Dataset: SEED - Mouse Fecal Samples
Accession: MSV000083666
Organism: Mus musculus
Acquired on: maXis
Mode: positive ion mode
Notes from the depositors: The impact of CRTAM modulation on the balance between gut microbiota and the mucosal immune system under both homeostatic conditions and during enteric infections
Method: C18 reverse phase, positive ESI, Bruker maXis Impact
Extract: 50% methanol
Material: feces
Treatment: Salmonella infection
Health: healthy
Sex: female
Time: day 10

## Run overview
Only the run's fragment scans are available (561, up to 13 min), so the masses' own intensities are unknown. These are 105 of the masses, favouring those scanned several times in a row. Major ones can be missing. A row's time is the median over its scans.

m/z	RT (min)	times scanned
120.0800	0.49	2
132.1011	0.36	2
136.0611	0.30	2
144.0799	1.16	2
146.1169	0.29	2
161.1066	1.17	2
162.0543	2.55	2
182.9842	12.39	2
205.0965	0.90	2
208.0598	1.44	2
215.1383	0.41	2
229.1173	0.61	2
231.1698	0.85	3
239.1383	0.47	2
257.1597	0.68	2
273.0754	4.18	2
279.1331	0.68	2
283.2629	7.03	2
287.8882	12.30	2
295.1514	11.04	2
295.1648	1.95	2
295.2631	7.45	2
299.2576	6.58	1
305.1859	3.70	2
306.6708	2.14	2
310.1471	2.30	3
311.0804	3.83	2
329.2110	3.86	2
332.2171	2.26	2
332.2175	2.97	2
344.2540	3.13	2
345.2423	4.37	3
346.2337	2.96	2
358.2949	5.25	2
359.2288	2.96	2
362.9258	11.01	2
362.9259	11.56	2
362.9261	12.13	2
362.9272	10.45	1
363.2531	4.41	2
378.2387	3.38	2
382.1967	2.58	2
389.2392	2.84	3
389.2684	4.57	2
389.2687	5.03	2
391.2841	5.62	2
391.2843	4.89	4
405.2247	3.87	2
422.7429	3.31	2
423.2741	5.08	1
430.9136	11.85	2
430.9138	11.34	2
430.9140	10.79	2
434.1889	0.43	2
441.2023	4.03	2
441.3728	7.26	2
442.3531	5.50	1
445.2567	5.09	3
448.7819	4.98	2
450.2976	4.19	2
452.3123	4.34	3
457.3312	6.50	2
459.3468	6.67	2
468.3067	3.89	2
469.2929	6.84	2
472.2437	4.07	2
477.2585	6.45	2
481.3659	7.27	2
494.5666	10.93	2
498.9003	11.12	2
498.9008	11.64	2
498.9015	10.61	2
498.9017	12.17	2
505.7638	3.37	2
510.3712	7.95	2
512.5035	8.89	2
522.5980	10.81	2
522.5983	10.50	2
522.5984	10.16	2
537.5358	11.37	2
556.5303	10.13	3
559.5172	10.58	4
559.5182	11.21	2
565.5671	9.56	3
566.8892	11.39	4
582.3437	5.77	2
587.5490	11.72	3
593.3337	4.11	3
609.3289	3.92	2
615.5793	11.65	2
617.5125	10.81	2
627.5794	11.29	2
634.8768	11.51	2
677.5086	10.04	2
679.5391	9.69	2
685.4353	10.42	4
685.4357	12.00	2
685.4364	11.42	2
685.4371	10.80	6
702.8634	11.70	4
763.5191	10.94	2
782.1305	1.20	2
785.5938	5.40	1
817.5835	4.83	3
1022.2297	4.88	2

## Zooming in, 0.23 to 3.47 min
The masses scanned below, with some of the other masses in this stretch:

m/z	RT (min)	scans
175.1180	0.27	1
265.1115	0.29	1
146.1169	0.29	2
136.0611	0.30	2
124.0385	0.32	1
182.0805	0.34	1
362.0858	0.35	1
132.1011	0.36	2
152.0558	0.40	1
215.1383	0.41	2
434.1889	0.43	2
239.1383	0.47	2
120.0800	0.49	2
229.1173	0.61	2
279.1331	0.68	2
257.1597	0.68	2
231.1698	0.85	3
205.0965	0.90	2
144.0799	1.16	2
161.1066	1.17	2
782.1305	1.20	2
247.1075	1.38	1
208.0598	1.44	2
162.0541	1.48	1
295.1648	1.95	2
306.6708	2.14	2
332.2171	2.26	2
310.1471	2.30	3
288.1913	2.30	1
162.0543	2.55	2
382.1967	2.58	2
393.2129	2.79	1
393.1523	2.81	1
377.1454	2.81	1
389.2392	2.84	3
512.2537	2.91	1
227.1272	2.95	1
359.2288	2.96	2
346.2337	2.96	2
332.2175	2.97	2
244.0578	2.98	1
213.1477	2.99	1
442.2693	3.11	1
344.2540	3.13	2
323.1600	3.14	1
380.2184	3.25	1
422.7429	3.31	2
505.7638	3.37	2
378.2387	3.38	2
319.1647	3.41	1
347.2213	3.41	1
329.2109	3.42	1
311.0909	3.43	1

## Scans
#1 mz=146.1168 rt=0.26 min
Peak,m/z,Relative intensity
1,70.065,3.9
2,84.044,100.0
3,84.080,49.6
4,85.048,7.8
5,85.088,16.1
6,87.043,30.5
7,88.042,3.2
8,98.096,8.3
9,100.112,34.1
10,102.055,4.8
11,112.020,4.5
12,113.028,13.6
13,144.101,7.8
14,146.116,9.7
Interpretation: The ion is C7H16NO2+. Class: Carboxylic acids and derivatives.
Assigned peaks: 84.044: C4H6NO+; 84.080: C5H10N+ (C2H6O2 lost); 87.043: C4H7O2+ (C3H9N lost); 98.096: C6H12N+ (CH4O2 lost); 100.112: C6H14N+ (CH2O2 lost); 102.055: C4H8NO2+ (C3H8 lost); 146.116: C7H16NO2+ precursor

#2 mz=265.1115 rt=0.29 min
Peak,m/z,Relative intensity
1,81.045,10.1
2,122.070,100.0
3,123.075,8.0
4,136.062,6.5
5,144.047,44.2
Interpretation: The ion is C12H17N4OS+. Class: Diazines.
Assigned peaks: 81.045: C4H5N2+ (C8H12N2OS lost); 122.070: C6H8N3+ (C6H9NOS lost); 144.047: C6H10NOS+ (C6H7N3 lost)

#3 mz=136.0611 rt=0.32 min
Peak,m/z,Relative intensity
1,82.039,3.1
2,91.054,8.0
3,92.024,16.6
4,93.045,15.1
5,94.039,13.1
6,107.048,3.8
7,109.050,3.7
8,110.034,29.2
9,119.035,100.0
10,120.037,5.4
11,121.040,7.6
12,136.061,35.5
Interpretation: Formula C5H5N5, ion [M+H]+. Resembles Adenine (Nc1ncnc2[nH]cnc12) but not peak for peak; possibly an isomer. Compound class: Organoheterocyclic compounds > Imidazopyrimidines.
Assigned peaks: 82.039: C3H4N3+ (C2H2N2 lost); 92.024: C4H2N3+ (CH4N2 lost); 94.039: C4H4N3+ (CH2N2 lost); 109.050: C4H5N4+ (HCN lost); 119.035: C5H3N4+ (NH3 lost); 136.061: C5H6N5+ precursor

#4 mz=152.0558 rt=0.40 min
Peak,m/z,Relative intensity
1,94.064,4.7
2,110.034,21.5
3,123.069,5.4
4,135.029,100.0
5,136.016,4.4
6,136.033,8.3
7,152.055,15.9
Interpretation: The ion is C5H6N5O+.
Assigned peaks: 110.034: C4H4N3O+ (CH2N2 lost); 135.029: C5H3N4O+ (NH3 lost); 152.055: C5H6N5O+ precursor

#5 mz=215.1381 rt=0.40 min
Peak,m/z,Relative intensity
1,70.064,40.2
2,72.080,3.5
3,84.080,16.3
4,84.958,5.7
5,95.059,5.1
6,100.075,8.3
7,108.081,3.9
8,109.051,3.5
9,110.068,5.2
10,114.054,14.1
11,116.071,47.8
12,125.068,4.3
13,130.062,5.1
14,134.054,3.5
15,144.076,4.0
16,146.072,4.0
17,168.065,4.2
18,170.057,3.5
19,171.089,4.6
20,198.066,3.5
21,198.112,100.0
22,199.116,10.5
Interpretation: C10H19N2O3+; most likely C10H18N2O3 as [M+H]+. No structure assigned. Class: Carboxylic acids and derivatives.
Assigned peaks: 70.064: C4H8N+ (C6H11NO3 lost); 84.080: C5H10N+ (C5H9NO3 lost); 95.059: C5H7N2+ (C5H12O3 lost); 100.075: C5H10NO+ (C5H9NO2 lost); 114.054: C5H8NO2+ (C5H11NO lost); 116.071: C5H10NO2+ (C5H9NO lost); 198.112: C10H16NO3+ (NH3 lost)

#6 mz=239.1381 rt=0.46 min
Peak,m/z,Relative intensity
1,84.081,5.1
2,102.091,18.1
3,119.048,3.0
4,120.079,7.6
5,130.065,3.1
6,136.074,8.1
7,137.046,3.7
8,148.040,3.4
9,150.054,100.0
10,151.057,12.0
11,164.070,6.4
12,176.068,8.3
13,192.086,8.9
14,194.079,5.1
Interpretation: C12H19N2O3+; most likely C12H18N2O3 as [M+H]+. No structure assigned. Class: Benzene and substituted derivatives.
Assigned peaks: 84.081: C5H10N+ (C7H9NO3 lost); 102.091: C5H12NO+ (C7H7NO2 lost); 136.074: C8H10NO+ (C4H9NO2 lost); 150.054: C8H8NO2+ (C4H11NO lost); 164.070: C9H10NO2+ (C3H9NO lost)

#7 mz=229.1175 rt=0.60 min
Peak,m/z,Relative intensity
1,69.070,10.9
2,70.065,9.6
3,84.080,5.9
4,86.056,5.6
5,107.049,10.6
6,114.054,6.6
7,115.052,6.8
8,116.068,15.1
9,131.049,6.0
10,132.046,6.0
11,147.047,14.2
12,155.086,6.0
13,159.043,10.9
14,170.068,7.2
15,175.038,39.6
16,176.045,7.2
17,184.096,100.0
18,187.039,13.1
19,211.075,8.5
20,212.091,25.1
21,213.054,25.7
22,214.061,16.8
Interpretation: C10H17N2O4+; most likely C10H16N2O4 as [M+H]+. No structure assigned. Class: Carboxylic acids and derivatives.
Assigned peaks: 69.070: C5H9+ (C5H8N2O4 lost); 70.065: C4H8N+ (C6H9NO4 lost); 84.080: C5H10N+ (C5H7NO4 lost); 107.049: C7H7O+ (C3H10N2O3 lost); 114.054: C5H8NO2+ (C5H9NO2 lost); 131.049: C9H7O+; 184.096: C9H14NO3+ (CH3NO lost); 212.091: C10H14NO4+ (NH3 lost)
Possible structures for C10H16N2O4 [M+H]+ (probability): NC(=O)CCCC(=O)N1CCCC1C(=O)O (in silico), p=0.22; CC(CC(N)=O)C(=O)N1CCCC1C(=O)O, p=0.04; not listed, p=0.74

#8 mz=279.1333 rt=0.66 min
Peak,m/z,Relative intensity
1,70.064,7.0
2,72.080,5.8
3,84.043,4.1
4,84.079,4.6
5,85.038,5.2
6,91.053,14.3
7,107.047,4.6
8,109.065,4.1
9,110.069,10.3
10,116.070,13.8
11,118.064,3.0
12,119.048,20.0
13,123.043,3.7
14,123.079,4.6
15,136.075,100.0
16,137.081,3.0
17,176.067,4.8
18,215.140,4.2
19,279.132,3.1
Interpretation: Level 3: C14H18N2O4 | [M+H]+ | tyrosyl-proline or isomer | NC(Cc1ccc(O)cc1)C(=O)N1CCCC1C(=O)O. (Organic acids and derivatives > Carboxylic acids and derivatives).
Assigned peaks: 72.080: C4H10N+; 84.043: C4H6NO+ (C10H13NO3 lost); 91.053: C7H7+ (C7H12N2O4 lost); 116.070: C5H10NO2+ (C9H9NO2 lost); 118.064: C8H8N+ (C6H11NO4 lost); 119.048: C8H7O+ (C6H12N2O3 lost); 136.075: C8H10NO+ (C6H9NO3 lost); 279.132: C14H19N2O4+ precursor

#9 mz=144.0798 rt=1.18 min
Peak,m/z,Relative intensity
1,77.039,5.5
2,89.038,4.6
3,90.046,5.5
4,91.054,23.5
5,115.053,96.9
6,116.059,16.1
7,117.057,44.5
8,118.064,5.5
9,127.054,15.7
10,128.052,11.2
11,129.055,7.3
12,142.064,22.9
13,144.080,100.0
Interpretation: The ion is C10H10N+. Class: Indoles and derivatives.
Assigned peaks: 77.039: C6H5+ (C4H5N lost); 89.038: C7H5+ (C3H5N lost); 91.054: C7H7+ (C3H3N lost); 115.053: C9H7+ (CH3N lost); 117.057: C8H7N+•; 118.064: C8H8N+ (C2H2 lost); 127.054: C10H7+ (NH3 lost); 144.080: C10H10N+ precursor

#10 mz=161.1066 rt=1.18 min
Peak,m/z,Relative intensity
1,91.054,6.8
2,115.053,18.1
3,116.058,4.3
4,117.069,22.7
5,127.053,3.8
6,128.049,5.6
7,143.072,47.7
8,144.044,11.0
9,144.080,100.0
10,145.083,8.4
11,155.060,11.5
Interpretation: The ion is C10H13N2+. Class: Indoles and derivatives.
Assigned peaks: 91.054: C7H7+ (C3H6N2 lost); 115.053: C9H7+ (CH6N2 lost); 117.069: C9H9+ (CH4N2 lost); 143.072: C10H9N+•; 144.080: C10H10N+ (NH3 lost)

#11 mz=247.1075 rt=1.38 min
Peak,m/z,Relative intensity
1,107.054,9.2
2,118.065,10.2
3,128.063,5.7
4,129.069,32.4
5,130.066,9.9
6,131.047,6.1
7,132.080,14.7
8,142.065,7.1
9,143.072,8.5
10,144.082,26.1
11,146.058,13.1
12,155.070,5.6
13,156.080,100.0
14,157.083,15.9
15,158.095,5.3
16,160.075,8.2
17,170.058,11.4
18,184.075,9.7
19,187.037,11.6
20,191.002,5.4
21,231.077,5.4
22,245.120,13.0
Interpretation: C13H15N2O3+; most likely C13H14N2O3 as [M+H]+. No structure assigned.
Assigned peaks: 118.065: C8H8N+ (C5H7NO3 lost); 129.069: C10H9+ (C3H6N2O3 lost); 132.080: C9H10N+ (C4H5NO3 lost); 142.065: C10H8N+ (C3H7NO3 lost); 146.058: C9H8NO+ (C4H7NO2 lost); 155.070: C8H11O3+ (C5H4N2 lost); 156.080: C11H10N+ (C2H5NO3 lost); 158.095: C11H12N+ (C2H3NO3 lost); 160.075: C10H10NO+ (C3H5NO2 lost); 184.075: C12H10NO+ (CH5NO2 lost); 187.037: C11H7O3+ (C2H8N2 lost)
Possible structures for C13H14N2O3 [M+H]+ (probability): O=C(O)C1Cc2c([nH]c3ccccc23)C(CO)N1, p=0.38; 3-(2-acetyl-1H-indol-3-yl)-2-aminopropanoic acid, CC(=O)c1[nH]c2ccccc2c1CC(N)C(=O)O, p=0.04; 3-(3-acetylindol-3-yl)-2-aminopropanoic acid, CC(=O)C1(CC(N)C(=O)O)C=Nc2ccccc21, p=0.03; not listed, p=0.55

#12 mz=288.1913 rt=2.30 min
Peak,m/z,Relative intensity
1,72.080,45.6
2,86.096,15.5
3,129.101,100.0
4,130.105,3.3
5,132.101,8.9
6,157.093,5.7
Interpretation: C13H26N3O4+; most likely C13H25N3O4 as [M+H]+. No structure assigned. Class: Carboxylic acids and derivatives.
Assigned peaks: 72.080: C4H10N+; 86.096: C5H12N+; 129.101: C6H13N2O+ (C7H13NO3 lost); 132.101: C6H14NO2+ (C7H12N2O2 lost)
Possible structures for C13H25N3O4 [M+H]+ (probability): Gly-Val-Leu, CC(C)CC(NC(=O)C(NC(=O)CN)C(C)C)C(=O)O, p=0.32; Gly-Val-Ile, CCC(C)C(NC(=O)C(NC(=O)CN)C(C)C)C(=O)O, p=0.07; not listed, p=0.61

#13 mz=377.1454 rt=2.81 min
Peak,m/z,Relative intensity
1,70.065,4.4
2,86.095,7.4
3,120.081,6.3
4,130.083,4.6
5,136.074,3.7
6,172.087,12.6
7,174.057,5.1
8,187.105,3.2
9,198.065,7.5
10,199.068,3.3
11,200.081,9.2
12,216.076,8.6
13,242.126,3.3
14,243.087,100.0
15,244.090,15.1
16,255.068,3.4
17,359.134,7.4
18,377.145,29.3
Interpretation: C17H20N4O6, seen as [M+H]+; assigned to Riboflavin, Cc1cc2nc3c(=O)[nH]c(=O)nc-3n(CC(O)C(O)C(O)CO)c2cc1C. Class: Pteridines and derivatives.
Assigned peaks: 70.065: C4H8N+; 86.095: C5H12N+; 120.081: C8H10N+; 172.087: C10H10N3+; 198.065: C11H8N3O+ (C6H13NO5 lost); 200.081: C11H10N3O+ (C6H11NO5 lost); 216.076: C11H10N3O2+ (C6H11NO4 lost); 243.087: C12H11N4O2+ (*n1c2nc(=O)[nH]c(=O)c-2nc2cc(C)c(C)cc21); 359.134: C17H19N4O5+ (H2O lost); 377.145: C17H21N4O6+ precursor
Possible structures for C17H20N4O6 [M+H]+ (probability): Riboflavin, Cc1cc2nc3c(=O)[nH]c(=O)nc-3n(CC(O)C(O)C(O)CO)c2cc1C, p=0.91; not listed, p=0.09

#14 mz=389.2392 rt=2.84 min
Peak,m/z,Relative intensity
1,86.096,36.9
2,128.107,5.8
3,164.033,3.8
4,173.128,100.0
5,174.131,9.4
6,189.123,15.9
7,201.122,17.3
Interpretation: C17H33N4O6+; most likely C17H32N4O6 as [M+H]+. No structure assigned. Class: Polypeptides.
Assigned peaks: 86.096: C5H12N+; 128.107: C7H14NO+; 173.128: C8H17N2O2+; 189.123: C8H17N2O3+; 201.122: C9H17N2O3+ (C8H16N2O3 lost)
Possible structures for C17H32N4O6 [M+H]+ (probability): CC(C)CC(NC(=O)C(N)CO)C(=O)NC(CC(C)C)C(=O)NCC(=O)O (in silico), p=0.12; CCC(C)C(NC(=O)C(N)CO)C(=O)NC(CC(C)C)C(=O)NCC(=O)O (in silico), p=0.03; not listed, p=0.85

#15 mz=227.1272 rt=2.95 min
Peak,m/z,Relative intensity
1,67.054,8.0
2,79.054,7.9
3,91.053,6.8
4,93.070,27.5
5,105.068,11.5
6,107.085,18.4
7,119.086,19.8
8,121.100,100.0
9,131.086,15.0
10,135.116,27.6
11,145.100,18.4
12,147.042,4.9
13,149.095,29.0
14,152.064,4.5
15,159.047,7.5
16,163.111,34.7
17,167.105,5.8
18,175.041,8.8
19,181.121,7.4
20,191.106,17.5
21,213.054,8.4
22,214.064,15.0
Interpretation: C12H19O4+; most likely C12H18O4 as [M+H]+. No structure assigned.
Assigned peaks: 67.054: C5H7+ (C7H12O4 lost); 79.054: C6H7+ (C6H12O4 lost); 91.053: C7H7+ (C5H12O4 lost); 93.070: C7H9+ (C5H10O4 lost); 107.085: C8H11+ (C4H8O4 lost); 119.086: C9H11+ (C3H8O4 lost); 121.100: C9H13+ (C3H6O4 lost); 131.086: C10H11+; 135.116: C10H15+ (C2H4O4 lost); 145.100: C11H13+; 149.095: C10H13O+ (C2H6O3 lost); 163.111: C11H15O+ (CH2O2 + H2O lost); 181.121: C11H17O2+ (CH2O2 lost); 191.106: C12H15O2+ (2 H2O lost)
Possible structures for C12H18O4 [M+H]+ (probability): 12-hydroxyjasmonic acid, O=C(O)CC1CCC(=O)C1CC=CCCO, p=0.16; 5-[4-(5-oxooxolan-2-yl)butyl]oxolan-2-one, O=C1CCC(CCCCC2CCC(=O)O2)O1, p=0.10; 3-(2-oxo-1-oxaspiro[4.5]decan-4-yl)propanoic acid, O=C(O)CCC1CC(=O)OC12CCCCC2, p=0.03; not listed, p=0.71

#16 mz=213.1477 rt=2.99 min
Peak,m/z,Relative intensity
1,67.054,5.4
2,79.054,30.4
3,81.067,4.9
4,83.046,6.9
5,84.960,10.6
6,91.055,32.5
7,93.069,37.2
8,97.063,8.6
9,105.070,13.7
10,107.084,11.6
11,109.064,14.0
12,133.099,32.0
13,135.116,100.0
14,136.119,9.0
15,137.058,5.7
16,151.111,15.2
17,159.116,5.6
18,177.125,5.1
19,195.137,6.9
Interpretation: The ion is C12H21O3+.
Assigned peaks: 67.054: C5H7+ (C7H14O3 lost); 79.054: C6H7+ (C6H14O3 lost); 93.069: C7H9+ (C5H12O3 lost); 105.070: C8H9+; 107.084: C8H11+ (C4H10O3 lost); 109.064: C7H9O+ (C5H12O2 lost); 135.116: C10H15+ (C2H6O3 lost); 151.111: C10H15O+ (C2H6O2 lost); 159.116: C12H15+ (3 H2O lost); 195.137: C12H19O2+ (H2O lost)
Possible structures for C12H20O3 [M+H]+ (probability): Dihydrojasmonic Acid, CCCCCC1C(=O)CCC1CC(=O)O, p=0.19; not listed, p=0.81

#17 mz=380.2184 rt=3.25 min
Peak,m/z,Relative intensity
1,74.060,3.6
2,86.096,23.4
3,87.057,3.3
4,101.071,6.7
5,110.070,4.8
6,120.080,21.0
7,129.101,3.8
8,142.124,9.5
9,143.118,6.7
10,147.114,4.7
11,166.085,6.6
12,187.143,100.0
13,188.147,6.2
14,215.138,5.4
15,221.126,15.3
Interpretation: C19H30N3O5+; most likely C19H29N3O5 as [M+H]+. No structure assigned. Class: Polypeptides.
Assigned peaks: 86.096: C5H12N+; 101.071: C4H9N2O+; 110.070: C5H8N3+; 120.080: C8H10N+; 143.118: C7H15N2O+; 166.085: C9H12NO2+; 187.143: C9H19N2O2+ (C10H11NO3 lost); 215.138: C10H19N2O3+ (C9H11NO2 lost); 221.126: C12H17N2O2+ (C7H13NO3 lost)
Possible structures for C19H29N3O5 [M+H]+ (probability): Thr-Ile-Phe, CCC(C)C(NC(=O)C(N)C(C)O)C(=O)NC(Cc1ccccc1)C(=O)O, p=0.44; Thr-Leu-Phe, CC(C)CC(NC(=O)C(N)C(C)O)C(=O)NC(Cc1ccccc1)C(=O)O, p=0.07; not listed, p=0.49

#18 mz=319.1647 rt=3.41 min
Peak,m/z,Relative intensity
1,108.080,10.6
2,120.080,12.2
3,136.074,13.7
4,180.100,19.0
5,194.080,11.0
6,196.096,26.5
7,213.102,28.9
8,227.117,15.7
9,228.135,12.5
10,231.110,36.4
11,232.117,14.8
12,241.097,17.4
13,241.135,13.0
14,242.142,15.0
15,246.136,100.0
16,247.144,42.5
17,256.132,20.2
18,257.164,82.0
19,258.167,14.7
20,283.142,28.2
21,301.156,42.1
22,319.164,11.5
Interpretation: C17H23N2O4+; most likely C17H22N2O4 as [M+H]+. No structure assigned.
Assigned peaks: 108.080: C7H10N+; 120.080: C8H10N+ (C9H13NO4 lost); 136.074: C8H10NO+ (C9H13NO3 lost); 180.100: C10H14NO2+ (C7H9NO2 lost); 194.080: C10H12NO3+ (C7H11NO lost); 196.096: C10H14NO3+ (C7H9NO lost); 213.102: C13H13N2O+ (C4H10O3 lost); 227.117: C14H15N2O+ (C3H8O3 lost); 241.097: C14H13N2O2+; 246.136: C14H18N2O2+•; 247.144: C14H19N2O2+ (C3H4O2 lost); 256.132: C16H18NO2+ (CH5NO2 lost); 257.164: C16H21N2O+ (CH2O3 lost); 283.142: C17H19N2O2+ (2 H2O lost); 319.164: C17H23N2O4+ precursor

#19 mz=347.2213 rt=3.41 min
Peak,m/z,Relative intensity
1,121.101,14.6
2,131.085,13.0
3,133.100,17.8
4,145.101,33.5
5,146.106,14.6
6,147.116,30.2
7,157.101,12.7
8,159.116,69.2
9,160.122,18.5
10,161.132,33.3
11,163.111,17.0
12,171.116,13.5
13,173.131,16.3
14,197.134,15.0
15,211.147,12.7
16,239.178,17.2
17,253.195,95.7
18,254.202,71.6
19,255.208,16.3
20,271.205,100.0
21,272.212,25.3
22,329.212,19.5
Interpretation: The ion is C21H31O4+. Class: Steroids and steroid derivatives.
Assigned peaks: 121.101: C9H13+; 131.085: C10H11+; 133.100: C10H13+; 145.101: C11H13+; 147.116: C11H15+; 157.101: C12H13+ (C9H18O4 lost); 159.116: C12H15+ (C9H16O4 lost); 161.132: C12H17+ (C9H14O4 lost); 163.111: C11H15O+ (C10H16O3 lost); 171.116: C13H15+ (C8H16O4 lost); 173.131: C13H17+ (C8H14O4 lost); 211.147: C16H19+ (C5H12O4 lost); 239.178: C18H23+ (C3H8O4 lost); 254.202: C19H26+•; 271.205: C19H27O+ (C2H4O3 lost); 272.212: C19H28O+•

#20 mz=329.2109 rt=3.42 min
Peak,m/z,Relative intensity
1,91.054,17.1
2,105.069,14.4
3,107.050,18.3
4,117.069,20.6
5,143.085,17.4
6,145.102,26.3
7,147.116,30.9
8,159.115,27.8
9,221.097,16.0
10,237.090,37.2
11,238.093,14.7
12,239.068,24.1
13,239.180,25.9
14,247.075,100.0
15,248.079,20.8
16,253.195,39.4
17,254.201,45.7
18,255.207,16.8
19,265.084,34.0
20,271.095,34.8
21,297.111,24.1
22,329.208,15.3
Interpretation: The ion is C21H29O3+. Some main peaks are unassigned, so the spectrum may be mixed.

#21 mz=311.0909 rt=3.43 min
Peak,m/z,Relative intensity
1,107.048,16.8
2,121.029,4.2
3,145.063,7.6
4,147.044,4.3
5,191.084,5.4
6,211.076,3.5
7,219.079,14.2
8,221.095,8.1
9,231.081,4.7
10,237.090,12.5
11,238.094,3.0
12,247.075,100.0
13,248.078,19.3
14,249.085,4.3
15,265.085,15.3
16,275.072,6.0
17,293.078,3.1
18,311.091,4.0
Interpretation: C18H15O5+; most likely C18H14O5 as [M+H]+. No structure assigned.
Assigned peaks: 107.048: C7H7O+; 145.063: C10H9O+ (C8H6O4 lost); 147.044: C9H7O2+ (C9H8O3 lost); 191.084: C15H11+ (C3H4O5 lost); 219.079: C16H11O+ (C2H4O4 lost); 221.095: C16H13O+ (C2H2O4 lost); 237.090: C16H13O2+ (C2H2O3 lost); 247.075: C17H11O2+ (CH2O2 + H2O lost); 265.085: C17H13O3+ (CH2O2 lost); 311.091: C18H15O5+ precursor

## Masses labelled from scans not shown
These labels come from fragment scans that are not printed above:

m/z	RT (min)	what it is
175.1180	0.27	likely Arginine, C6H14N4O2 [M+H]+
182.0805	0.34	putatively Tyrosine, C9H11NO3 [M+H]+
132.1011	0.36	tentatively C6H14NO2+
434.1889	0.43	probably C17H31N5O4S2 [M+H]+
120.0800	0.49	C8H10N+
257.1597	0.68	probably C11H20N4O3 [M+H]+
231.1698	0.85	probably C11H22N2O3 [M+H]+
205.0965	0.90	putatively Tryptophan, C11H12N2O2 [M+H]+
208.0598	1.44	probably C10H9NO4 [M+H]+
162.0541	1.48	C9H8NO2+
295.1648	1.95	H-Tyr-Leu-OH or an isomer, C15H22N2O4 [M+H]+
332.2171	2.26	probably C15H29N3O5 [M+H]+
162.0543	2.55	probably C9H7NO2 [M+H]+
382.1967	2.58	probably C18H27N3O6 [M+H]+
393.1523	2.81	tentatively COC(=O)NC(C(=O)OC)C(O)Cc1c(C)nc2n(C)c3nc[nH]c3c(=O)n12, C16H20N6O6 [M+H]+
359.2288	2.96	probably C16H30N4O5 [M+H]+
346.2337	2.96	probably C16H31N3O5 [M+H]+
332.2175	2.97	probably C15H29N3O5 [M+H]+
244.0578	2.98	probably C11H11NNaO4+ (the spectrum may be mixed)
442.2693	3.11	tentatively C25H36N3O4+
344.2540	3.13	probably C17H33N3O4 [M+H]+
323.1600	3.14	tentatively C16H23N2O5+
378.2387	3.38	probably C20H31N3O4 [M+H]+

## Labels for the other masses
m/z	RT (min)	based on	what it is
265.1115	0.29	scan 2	C12H17N4OS+
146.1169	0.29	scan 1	C7H16NO2+
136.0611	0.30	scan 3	tentatively Adenine or an isomer, C5H5N5 [M+H]+
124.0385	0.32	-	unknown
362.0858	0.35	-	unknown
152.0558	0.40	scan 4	C5H6N5O+
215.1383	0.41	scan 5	probably C10H18N2O3 [M+H]+
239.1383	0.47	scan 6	probably C12H18N2O3 [M+H]+
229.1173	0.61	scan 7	probably C10H16N2O4 [M+H]+
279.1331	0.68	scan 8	tentatively tyrosyl-proline or an isomer, C14H18N2O4 [M+H]+
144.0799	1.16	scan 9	C10H10N+
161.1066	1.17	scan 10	C10H13N2+
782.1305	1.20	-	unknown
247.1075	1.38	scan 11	probably C13H14N2O3 [M+H]+
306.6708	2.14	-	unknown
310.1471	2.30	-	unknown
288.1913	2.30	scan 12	probably C13H25N3O4 [M+H]+
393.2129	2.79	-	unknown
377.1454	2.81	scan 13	Riboflavin, C17H20N4O6 [M+H]+
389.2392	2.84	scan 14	probably C17H32N4O6 [M+H]+
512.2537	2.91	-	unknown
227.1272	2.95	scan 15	probably C12H18O4 [M+H]+
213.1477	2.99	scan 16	C12H21O3+
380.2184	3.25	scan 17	probably C19H29N3O5 [M+H]+
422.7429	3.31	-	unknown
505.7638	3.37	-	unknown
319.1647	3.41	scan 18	probably C17H22N2O4 [M+H]+
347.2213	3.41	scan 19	C21H31O4+
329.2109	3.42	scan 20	probably C21H29O3+ (the spectrum may be mixed)
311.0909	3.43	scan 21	probably C18H14O5 [M+H]+